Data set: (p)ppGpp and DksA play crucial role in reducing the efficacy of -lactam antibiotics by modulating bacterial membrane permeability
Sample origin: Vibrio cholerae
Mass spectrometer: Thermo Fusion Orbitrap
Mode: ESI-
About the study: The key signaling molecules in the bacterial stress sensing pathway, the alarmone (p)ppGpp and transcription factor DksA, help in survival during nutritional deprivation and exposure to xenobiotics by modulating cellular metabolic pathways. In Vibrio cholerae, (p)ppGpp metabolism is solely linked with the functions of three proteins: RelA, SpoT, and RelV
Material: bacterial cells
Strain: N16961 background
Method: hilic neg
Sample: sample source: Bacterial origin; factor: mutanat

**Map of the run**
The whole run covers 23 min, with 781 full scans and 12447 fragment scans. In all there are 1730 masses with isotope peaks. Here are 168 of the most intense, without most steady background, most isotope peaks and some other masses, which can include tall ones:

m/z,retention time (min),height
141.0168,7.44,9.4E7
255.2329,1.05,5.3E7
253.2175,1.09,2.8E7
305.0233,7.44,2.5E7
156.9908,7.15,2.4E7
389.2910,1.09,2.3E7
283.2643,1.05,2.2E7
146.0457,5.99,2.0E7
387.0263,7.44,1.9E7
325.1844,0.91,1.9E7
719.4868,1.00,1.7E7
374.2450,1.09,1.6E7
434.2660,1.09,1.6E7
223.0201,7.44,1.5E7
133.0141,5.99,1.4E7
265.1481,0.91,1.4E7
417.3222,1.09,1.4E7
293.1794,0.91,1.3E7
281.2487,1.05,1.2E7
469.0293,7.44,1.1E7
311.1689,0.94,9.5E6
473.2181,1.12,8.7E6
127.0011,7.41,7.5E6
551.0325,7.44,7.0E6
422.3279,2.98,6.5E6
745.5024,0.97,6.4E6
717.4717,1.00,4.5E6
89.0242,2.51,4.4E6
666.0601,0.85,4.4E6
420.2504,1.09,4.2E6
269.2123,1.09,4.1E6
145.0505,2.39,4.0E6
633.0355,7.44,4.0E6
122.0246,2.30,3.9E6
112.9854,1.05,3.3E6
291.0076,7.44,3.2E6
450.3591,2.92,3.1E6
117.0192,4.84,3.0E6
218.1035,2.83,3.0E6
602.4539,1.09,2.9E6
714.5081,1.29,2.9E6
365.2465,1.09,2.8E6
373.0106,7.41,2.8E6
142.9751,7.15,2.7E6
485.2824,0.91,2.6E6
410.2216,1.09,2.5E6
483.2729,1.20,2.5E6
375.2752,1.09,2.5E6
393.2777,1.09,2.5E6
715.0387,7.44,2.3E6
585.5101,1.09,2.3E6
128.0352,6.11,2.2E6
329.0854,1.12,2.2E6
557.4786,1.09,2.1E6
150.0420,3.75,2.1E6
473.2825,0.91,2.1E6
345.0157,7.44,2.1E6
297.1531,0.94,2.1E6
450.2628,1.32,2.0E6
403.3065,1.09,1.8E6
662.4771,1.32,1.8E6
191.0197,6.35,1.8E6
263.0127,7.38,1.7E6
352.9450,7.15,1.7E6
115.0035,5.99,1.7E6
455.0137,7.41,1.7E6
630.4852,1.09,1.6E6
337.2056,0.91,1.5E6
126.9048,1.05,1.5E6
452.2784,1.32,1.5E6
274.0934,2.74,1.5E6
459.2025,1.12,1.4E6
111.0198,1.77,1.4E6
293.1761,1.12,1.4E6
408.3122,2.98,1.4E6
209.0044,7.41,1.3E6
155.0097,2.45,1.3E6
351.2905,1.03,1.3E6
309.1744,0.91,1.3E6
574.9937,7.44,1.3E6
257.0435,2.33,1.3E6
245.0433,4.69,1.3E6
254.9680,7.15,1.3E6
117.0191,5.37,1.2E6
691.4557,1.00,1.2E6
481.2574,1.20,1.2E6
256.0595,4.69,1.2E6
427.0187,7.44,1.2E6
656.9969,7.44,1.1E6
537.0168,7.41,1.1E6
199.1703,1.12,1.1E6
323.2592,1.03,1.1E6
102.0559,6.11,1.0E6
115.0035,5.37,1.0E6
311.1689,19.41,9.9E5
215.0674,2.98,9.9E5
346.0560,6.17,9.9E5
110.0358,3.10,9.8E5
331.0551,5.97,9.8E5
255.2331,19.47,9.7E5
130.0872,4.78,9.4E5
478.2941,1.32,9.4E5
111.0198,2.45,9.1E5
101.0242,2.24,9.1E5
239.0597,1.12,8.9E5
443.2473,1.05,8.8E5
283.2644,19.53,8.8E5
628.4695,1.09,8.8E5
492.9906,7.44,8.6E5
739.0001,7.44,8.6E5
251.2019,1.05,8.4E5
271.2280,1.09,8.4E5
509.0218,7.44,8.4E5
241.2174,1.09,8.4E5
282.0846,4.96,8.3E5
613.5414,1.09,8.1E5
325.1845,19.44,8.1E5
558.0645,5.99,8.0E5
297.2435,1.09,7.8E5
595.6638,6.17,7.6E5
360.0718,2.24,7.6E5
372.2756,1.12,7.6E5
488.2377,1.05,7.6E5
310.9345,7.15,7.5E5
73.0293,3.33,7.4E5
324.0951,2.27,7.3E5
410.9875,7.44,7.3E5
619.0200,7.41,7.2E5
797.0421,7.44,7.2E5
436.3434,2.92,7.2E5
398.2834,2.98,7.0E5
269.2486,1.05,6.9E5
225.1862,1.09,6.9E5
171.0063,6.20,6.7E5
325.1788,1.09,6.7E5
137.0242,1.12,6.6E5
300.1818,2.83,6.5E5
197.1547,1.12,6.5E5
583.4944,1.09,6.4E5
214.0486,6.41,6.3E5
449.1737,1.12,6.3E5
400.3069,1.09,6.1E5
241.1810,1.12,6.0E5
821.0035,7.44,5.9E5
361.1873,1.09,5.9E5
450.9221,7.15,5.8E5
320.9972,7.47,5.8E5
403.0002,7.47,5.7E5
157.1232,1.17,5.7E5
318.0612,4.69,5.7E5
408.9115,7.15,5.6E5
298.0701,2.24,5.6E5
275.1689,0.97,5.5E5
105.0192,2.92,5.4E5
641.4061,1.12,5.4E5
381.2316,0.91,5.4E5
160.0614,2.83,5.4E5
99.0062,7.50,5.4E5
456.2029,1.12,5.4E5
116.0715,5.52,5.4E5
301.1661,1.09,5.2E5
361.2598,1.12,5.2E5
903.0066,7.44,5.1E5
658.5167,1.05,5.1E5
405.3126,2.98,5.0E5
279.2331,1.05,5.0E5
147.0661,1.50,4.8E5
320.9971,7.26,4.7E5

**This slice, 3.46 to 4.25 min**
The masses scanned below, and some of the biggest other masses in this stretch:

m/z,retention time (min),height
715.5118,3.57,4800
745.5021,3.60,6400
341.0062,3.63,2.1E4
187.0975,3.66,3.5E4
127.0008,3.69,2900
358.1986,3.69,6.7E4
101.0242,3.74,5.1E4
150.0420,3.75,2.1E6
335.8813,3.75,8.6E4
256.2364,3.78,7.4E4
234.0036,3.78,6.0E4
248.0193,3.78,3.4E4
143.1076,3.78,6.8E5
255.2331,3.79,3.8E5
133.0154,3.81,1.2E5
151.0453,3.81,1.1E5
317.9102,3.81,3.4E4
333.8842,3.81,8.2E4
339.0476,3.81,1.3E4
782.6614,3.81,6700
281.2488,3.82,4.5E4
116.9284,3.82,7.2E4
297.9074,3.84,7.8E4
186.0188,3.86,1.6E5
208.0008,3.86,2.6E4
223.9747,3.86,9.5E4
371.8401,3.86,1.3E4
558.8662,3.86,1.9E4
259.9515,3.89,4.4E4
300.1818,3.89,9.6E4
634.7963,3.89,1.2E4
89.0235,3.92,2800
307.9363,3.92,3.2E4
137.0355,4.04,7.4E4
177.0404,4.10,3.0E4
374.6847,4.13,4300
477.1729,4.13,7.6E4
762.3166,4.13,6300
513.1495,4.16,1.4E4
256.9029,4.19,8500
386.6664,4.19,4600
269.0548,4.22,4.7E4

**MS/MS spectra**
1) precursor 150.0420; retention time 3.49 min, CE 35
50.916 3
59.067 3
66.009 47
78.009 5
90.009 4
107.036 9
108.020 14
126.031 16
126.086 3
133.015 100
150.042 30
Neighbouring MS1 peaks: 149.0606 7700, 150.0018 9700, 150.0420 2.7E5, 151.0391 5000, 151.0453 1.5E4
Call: [M-H]-, C5H5N5O, Nc1nc2nc[nH]c2c(=O)[nH]1, guanine [level 2]. Class: Organoheterocyclic compounds > Imidazopyrimidines.
Peak assignments:
- 78.009 = C3N3- loss of C2H4N2O
- 90.009 = C4N3- loss of CH4N2O
- 107.036 = C4H3N4- loss of HNCO
- 108.020 = C4H2N3O- loss of CH2N2
- 150.042 = C5H4N5O- precursor

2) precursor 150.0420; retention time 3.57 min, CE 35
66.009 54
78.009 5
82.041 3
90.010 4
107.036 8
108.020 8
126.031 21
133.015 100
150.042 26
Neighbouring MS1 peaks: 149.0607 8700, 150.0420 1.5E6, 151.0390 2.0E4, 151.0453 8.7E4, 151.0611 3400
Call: Neutral formula C5H5N5O ([M-H]-); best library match guanine, SMILES Nc1nc2nc[nH]c2c(=O)[nH]1. Belongs to Organoheterocyclic compounds / Imidazopyrimidines.
Peak assignments:
- 78.009 = C3N3- loss of C2H4N2O
- 82.041 = C3H4N3- loss of C2N2O
- 90.010 = C4N3- loss of CH4N2O
- 107.036 = C4H3N4- loss of HNCO
- 108.020 = C4H2N3O- loss of CH2N2
- 150.042 = C5H4N5O- precursor

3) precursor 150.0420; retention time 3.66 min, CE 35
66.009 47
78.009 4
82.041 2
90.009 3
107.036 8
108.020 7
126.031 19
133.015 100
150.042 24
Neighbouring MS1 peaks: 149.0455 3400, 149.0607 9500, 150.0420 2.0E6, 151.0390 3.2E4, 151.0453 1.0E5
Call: guanine, C5H5N5O, [M-H]-, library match (level 2). SMILES Nc1nc2nc[nH]c2c(=O)[nH]1. (Organoheterocyclic compounds > Imidazopyrimidines).
Peak assignments:
- 78.009 = C3N3- loss of C2H4N2O
- 82.041 = C3H4N3- loss of C2N2O
- 90.009 = C4N3- loss of CH4N2O
- 107.036 = C4H3N4- loss of HNCO
- 108.020 = C4H2N3O- loss of CH2N2
- 150.042 = C5H4N5O- precursor

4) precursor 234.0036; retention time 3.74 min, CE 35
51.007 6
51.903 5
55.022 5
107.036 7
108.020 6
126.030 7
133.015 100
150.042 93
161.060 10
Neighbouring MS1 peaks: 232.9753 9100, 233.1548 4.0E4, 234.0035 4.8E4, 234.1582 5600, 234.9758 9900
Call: No annotation.

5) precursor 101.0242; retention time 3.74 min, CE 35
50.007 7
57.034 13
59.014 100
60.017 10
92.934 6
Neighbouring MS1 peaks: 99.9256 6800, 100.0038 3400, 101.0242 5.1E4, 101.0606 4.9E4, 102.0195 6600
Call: Ion formula C4H5O3-; adduct and structure open. (p = 0.97).
Peak assignments:
- 57.034 = C3H5O- loss of CO2
- 59.014 = C2H3O2- loss of C2H2O

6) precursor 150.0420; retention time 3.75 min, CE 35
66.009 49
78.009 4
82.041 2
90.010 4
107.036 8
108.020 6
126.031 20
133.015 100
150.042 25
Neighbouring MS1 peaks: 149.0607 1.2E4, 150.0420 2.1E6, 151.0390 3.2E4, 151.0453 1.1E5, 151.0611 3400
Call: Putatively guanine (C5H5N5O, [M-H]-): n1c[nH]c2c(=O)[nH]c(N)nc12. Compound class: Imidazopyrimidines.
Peak assignments:
- 78.009 = C3N3- loss of C2H4N2O
- 82.041 = C3H4N3- loss of C2N2O
- 90.010 = C4N3- loss of CH4N2O
- 107.036 = C4H3N4- loss of HNCO
- 108.020 = C4H2N3O- loss of CH2N2
- 150.042 = C5H4N5O- precursor

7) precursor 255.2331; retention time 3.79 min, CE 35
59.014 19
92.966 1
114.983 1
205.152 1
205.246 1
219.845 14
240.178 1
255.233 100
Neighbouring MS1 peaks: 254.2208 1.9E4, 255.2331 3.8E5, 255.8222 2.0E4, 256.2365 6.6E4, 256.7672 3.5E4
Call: Ion formula C16H31O2-; adduct and structure open. (p = 0.91).
Peak assignments:
- 59.014 = C2H3O2-
- 255.233 = C16H31O2- precursor

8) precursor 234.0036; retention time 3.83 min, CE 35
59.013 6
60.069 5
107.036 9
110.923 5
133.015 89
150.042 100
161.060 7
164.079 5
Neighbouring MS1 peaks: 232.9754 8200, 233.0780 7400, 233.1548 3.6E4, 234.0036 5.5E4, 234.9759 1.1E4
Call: Not annotated.

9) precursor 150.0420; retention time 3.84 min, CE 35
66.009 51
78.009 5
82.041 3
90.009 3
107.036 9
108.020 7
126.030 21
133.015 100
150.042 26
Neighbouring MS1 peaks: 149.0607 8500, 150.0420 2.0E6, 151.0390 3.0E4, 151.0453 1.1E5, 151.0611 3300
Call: Putatively guanine (C5H5N5O, [M-H]-): Nc1nc2nc[nH]c2c(=O)[nH]1. Compound class: Organoheterocyclic compounds > Imidazopyrimidines.
Peak assignments:
- 78.009 = C3N3- loss of C2H4N2O
- 82.041 = C3H4N3- loss of C2N2O
- 90.009 = C4N3- loss of CH4N2O
- 107.036 = C4H3N4- loss of HNCO
- 108.020 = C4H2N3O- loss of CH2N2
- 150.042 = C5H4N5O- precursor

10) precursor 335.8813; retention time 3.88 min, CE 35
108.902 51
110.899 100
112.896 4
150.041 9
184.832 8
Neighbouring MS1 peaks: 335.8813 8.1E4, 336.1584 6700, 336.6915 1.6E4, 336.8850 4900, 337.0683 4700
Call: Likely inorganic or metal-containing ion. (p = 0.80)

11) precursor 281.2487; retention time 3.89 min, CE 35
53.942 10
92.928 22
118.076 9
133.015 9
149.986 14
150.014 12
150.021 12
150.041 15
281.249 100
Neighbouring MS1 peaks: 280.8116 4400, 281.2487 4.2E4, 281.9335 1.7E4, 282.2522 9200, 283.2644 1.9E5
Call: Tentative composition C18H33O2-.

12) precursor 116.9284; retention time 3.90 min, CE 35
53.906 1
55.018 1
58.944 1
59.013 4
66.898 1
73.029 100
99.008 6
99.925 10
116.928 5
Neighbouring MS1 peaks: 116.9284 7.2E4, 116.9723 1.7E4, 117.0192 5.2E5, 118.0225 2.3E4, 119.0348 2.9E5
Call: Not annotated. The spectrum may be mixed.

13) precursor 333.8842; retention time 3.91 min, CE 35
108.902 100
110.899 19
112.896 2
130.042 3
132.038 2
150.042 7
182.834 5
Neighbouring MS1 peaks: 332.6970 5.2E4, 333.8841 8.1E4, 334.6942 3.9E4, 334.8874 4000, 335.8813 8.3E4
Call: Likely inorganic or metal-containing ion. (p = 0.80)

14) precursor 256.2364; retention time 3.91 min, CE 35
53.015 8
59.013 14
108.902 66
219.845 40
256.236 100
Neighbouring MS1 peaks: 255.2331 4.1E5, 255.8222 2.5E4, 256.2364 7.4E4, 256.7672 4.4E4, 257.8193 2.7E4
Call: Likely inorganic or metal-containing ion. This scan alone may not settle the call. (p = 0.78)

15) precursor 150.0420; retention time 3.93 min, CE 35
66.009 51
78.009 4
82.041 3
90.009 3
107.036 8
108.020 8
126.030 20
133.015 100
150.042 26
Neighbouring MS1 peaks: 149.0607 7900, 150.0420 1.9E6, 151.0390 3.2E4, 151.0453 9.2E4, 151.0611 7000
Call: C5H5N5O, seen as [M-H]-. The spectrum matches guanine, [nH]1c(N)nc2nc[nH]c2c1=O (MSI level 2). (Organoheterocyclic compounds / Imidazopyrimidines).
Peak assignments:
- 78.009 = C3N3- loss of C2H4N2O
- 82.041 = C3H4N3- loss of C2N2O
- 90.009 = C4N3- loss of CH4N2O
- 107.036 = C4H3N4- loss of HNCO
- 108.020 = C4H2N3O- loss of CH2N2
- 150.042 = C5H4N5O- precursor

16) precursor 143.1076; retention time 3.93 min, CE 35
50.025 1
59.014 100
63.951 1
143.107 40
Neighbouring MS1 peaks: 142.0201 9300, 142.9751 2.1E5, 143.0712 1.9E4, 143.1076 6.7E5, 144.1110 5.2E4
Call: C8H15O2-; most likely C8H16O2 as [M-H]-. No structure assigned. (p = 0.76).
Ranked candidates for C8H16O2 [M-H]-:
- Hexyl acetate, CCCCCCOC(C)=O (25%)
- none of these (75%)
Peak assignments:
- 59.014 = C2H3O2- loss of C6H12
- 143.107 = C8H15O2- precursor

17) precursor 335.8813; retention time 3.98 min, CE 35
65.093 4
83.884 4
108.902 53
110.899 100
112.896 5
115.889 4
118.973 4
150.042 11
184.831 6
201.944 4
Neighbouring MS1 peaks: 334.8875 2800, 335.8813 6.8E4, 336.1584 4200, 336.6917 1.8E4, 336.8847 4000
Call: Likely inorganic or metal-containing ion. (p = 0.80)

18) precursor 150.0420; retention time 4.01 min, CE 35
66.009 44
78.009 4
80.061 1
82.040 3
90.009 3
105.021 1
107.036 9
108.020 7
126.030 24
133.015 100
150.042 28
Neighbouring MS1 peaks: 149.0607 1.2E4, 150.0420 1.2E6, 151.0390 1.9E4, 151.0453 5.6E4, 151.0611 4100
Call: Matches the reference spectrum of guanine. Formula C5H5N5O, ion [M-H]-, structure Nc1nc2nc[nH]c2c(=O)[nH]1. Compound class: Imidazopyrimidines.
Peak assignments:
- 78.009 = C3N3- loss of C2H4N2O
- 82.040 = C3H4N3- loss of C2N2O
- 90.009 = C4N3- loss of CH4N2O
- 105.021 = C4HN4- loss of CH3NO
- 107.036 = C4H3N4- loss of HNCO
- 108.020 = C4H2N3O- loss of CH2N2
- 150.042 = C5H4N5O- precursor

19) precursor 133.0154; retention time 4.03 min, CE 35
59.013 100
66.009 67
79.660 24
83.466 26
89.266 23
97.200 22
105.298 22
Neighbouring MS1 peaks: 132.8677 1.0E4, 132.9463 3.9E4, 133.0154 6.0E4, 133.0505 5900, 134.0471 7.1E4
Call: This mass peaks at the same time as that of scan 1, whose fragments include this mass, so it may be a piece formed before the scan. From this scan alone: Tentative composition C5HN4O-. This scan alone may not settle the call. The spectrum may be mixed.

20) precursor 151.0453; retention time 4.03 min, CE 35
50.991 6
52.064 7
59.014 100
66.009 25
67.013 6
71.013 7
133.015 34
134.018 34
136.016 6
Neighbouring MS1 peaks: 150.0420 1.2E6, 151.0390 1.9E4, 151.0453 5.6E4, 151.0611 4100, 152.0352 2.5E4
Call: Tentative composition C5H4N5O-. What was isolated is the M+1 isotope of that ion.

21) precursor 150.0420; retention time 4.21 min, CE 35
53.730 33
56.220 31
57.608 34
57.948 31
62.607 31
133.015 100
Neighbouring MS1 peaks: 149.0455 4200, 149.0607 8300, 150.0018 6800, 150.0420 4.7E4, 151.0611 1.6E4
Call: Ion formula C5H4N5O-; adduct and structure open. This scan alone may not settle the call.

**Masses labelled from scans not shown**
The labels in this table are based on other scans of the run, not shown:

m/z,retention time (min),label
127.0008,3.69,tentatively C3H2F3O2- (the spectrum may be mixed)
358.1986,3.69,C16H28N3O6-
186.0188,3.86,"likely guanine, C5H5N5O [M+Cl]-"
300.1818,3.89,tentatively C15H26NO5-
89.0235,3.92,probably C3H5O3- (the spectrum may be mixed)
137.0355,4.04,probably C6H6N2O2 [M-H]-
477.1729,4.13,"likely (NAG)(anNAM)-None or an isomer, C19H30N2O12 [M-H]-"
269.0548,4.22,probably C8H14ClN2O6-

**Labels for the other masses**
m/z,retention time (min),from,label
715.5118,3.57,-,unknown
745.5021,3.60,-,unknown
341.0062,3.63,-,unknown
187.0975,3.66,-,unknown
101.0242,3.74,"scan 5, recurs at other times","C4H5O3- (perhaps background, or a peak's tail)"
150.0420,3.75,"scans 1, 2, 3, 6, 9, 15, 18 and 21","putatively guanine, C5H5N5O [M-H]-"
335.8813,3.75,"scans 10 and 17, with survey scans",probably an isotope peak of 333.8842
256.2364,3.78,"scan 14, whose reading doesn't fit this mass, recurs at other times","unknown (perhaps background, or a peak's tail)"
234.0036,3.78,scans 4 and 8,unknown
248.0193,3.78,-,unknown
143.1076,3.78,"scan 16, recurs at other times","probably C8H16O2 [M-H]- (perhaps background, or a peak's tail)"
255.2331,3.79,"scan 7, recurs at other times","C16H31O2- (perhaps background, or a peak's tail)"
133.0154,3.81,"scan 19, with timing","C5HN4O-, probably an in-source fragment of the molecule that gives 150.0420 (putatively guanine)"
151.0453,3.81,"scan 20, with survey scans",probably an isotope peak of 150.0420
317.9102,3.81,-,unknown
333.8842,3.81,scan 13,probably an inorganic or metal-containing ion
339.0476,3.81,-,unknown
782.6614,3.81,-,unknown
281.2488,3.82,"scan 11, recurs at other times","tentatively C18H33O2- (perhaps background, or a peak's tail)"
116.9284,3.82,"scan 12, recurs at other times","unknown (perhaps background, or a peak's tail)"
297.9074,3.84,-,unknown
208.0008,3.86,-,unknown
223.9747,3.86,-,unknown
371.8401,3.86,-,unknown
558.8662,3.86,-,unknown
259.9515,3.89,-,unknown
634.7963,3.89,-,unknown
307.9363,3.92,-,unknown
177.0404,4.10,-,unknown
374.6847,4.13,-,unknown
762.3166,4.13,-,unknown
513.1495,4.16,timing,probably [M+Cl]- of the molecule that gives 477.1729 (likely (NAG)(anNAM)-None or an isomer)
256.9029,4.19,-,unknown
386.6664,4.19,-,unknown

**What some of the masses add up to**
- At 3.75 min, 2 masses probably come from one molecule, putatively guanine (C5H5N5O): 150.0420 [M-H]- and 133.0154 fragment.
- At 4.13 min, 2 masses probably come from one molecule, likely (NAG)(anNAM)-None or an isomer (C19H30N2O12): 477.1729 [M-H]- and 513.1495 [M+Cl]-.